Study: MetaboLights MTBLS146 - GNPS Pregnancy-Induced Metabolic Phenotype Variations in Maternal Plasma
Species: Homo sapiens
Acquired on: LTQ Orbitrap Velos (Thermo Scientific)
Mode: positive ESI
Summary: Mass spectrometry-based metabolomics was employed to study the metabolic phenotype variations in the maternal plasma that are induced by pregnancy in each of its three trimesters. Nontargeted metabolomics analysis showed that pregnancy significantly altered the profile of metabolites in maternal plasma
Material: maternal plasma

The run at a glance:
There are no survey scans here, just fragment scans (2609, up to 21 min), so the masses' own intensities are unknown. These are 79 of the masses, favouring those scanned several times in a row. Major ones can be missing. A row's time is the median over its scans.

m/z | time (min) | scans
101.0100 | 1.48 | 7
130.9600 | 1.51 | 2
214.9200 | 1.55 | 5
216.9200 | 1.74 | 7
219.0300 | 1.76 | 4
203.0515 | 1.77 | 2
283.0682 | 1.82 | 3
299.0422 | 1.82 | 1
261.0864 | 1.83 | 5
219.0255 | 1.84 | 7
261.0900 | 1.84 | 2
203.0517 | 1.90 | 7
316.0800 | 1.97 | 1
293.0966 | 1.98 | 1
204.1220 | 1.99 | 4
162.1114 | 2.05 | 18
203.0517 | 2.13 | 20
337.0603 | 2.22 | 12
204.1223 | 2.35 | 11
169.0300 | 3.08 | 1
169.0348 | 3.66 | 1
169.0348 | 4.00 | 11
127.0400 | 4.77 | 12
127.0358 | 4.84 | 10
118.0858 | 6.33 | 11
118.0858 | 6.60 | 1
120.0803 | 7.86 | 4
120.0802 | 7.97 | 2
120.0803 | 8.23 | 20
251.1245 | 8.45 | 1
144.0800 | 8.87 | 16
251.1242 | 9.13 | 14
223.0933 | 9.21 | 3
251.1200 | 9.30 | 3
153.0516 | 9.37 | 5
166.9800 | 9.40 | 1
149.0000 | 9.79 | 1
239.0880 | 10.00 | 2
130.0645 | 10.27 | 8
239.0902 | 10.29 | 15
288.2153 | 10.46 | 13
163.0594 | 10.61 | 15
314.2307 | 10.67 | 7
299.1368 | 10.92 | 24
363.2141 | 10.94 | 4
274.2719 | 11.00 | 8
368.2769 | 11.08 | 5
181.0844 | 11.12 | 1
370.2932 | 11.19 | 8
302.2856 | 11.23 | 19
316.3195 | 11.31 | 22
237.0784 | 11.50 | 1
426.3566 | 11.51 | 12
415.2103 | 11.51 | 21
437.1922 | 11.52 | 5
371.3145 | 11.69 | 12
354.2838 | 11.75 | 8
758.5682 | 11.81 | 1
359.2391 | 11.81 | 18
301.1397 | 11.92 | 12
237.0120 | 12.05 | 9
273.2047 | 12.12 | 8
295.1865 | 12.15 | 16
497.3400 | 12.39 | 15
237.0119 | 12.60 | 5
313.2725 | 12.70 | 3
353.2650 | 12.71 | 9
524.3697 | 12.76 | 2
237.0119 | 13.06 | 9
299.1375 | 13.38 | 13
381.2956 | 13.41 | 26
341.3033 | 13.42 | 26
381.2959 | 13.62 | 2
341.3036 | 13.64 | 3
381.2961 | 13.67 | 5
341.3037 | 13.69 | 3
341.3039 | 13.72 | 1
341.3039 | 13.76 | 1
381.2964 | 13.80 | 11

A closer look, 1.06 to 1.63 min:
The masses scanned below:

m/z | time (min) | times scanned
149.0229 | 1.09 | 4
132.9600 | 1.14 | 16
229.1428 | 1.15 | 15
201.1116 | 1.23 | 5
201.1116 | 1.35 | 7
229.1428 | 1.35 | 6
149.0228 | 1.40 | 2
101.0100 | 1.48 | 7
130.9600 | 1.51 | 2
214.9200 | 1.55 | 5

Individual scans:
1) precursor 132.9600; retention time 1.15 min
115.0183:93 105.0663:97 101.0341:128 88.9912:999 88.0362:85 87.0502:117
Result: Likely inorganic or metal-containing ion. This scan alone may not settle the call.

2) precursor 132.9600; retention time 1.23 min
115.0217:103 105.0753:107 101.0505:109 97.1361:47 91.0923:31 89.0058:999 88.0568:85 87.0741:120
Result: Likely inorganic or metal-containing ion. This scan alone may not settle the call.

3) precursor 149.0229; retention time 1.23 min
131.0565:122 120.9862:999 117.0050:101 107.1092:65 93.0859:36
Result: Ion formula probably C8H5O3+. This scan alone may not settle the call. Much of the strong signal is not assigned to this ion.

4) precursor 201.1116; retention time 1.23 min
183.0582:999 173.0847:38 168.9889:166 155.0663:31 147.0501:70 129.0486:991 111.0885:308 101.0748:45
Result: Ion formula probably C10H17O4+. This scan alone may not settle the call. Much of the strong signal is not assigned to this ion.

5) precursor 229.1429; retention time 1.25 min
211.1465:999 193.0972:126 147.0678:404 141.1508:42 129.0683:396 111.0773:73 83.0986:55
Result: Ion formula probably C12H21O4+. This scan alone may not settle the call. Much of the strong signal is not assigned to this ion.

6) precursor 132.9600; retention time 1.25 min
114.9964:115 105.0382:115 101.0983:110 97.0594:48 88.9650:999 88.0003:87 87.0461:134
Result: Likely inorganic or metal-containing ion. This scan alone may not settle the call.

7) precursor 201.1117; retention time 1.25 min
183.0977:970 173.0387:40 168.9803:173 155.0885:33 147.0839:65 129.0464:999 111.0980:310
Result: Ion formula probably C10H17O4+. This scan alone may not settle the call. Much of the strong signal is not assigned to this ion.

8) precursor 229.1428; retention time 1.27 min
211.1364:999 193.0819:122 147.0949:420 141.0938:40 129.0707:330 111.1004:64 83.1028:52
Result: Ion formula probably C12H21O4+. This scan alone may not settle the call. Much of the strong signal is not assigned to this ion.

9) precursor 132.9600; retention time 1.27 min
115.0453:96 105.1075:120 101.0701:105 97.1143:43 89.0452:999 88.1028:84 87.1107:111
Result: Likely inorganic or metal-containing ion. This scan alone may not settle the call.

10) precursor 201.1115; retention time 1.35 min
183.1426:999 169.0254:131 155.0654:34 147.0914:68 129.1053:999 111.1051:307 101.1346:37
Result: Ion formula probably C10H17O4+. This scan alone may not settle the call. Much of the strong signal is not assigned to this ion.

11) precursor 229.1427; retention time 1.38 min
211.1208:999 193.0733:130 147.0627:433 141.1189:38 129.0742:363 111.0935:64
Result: Ion formula probably C12H21O4+. This scan alone may not settle the call. Much of the strong signal is not assigned to this ion.

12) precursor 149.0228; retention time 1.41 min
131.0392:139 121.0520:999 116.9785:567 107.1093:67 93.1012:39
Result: Ion formula probably C8H5O3+. This scan alone may not settle the call. Much of the strong signal is not assigned to this ion.

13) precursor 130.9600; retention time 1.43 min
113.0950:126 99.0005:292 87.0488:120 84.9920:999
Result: Likely inorganic or metal-containing ion. This scan alone may not settle the call.

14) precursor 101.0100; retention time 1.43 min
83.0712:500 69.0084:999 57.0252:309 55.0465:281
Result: Likely inorganic or metal-containing ion. This scan alone may not settle the call.

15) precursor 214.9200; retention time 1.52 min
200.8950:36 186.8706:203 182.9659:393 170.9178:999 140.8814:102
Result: Likely inorganic or metal-containing ion. This scan alone may not settle the call.

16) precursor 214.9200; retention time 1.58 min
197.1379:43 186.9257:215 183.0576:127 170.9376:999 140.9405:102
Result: Likely inorganic or metal-containing ion. This scan alone may not settle the call.

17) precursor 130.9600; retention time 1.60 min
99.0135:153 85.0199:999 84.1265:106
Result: Likely inorganic or metal-containing ion. This scan alone may not settle the call.

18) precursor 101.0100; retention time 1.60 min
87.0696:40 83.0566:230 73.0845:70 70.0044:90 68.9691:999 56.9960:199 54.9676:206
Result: Likely inorganic or metal-containing ion. This scan alone may not settle the call.

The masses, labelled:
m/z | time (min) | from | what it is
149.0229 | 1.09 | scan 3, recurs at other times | tentatively C8H5O3+ (the spectrum may be mixed) (perhaps background, or a peak's tail)
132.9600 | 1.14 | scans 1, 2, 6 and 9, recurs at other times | probably an inorganic or metal-containing ion (perhaps background, or a peak's tail)
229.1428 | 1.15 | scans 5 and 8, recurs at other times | tentatively C12H21O4+ (the spectrum may be mixed) (perhaps background, or a peak's tail)
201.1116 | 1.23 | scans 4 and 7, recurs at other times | tentatively C10H17O4+ (the spectrum may be mixed) (perhaps background, or a peak's tail)
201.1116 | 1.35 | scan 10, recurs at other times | tentatively C10H17O4+ (the spectrum may be mixed) (perhaps background, or a peak's tail)
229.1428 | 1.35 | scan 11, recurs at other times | tentatively C12H21O4+ (the spectrum may be mixed) (perhaps background, or a peak's tail)
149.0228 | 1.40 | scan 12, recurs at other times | tentatively C8H5O3+ (the spectrum may be mixed) (perhaps background, or a peak's tail)
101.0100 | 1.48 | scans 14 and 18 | probably an inorganic or metal-containing ion
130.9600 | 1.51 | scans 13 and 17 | probably an inorganic or metal-containing ion
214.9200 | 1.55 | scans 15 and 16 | probably an inorganic or metal-containing ion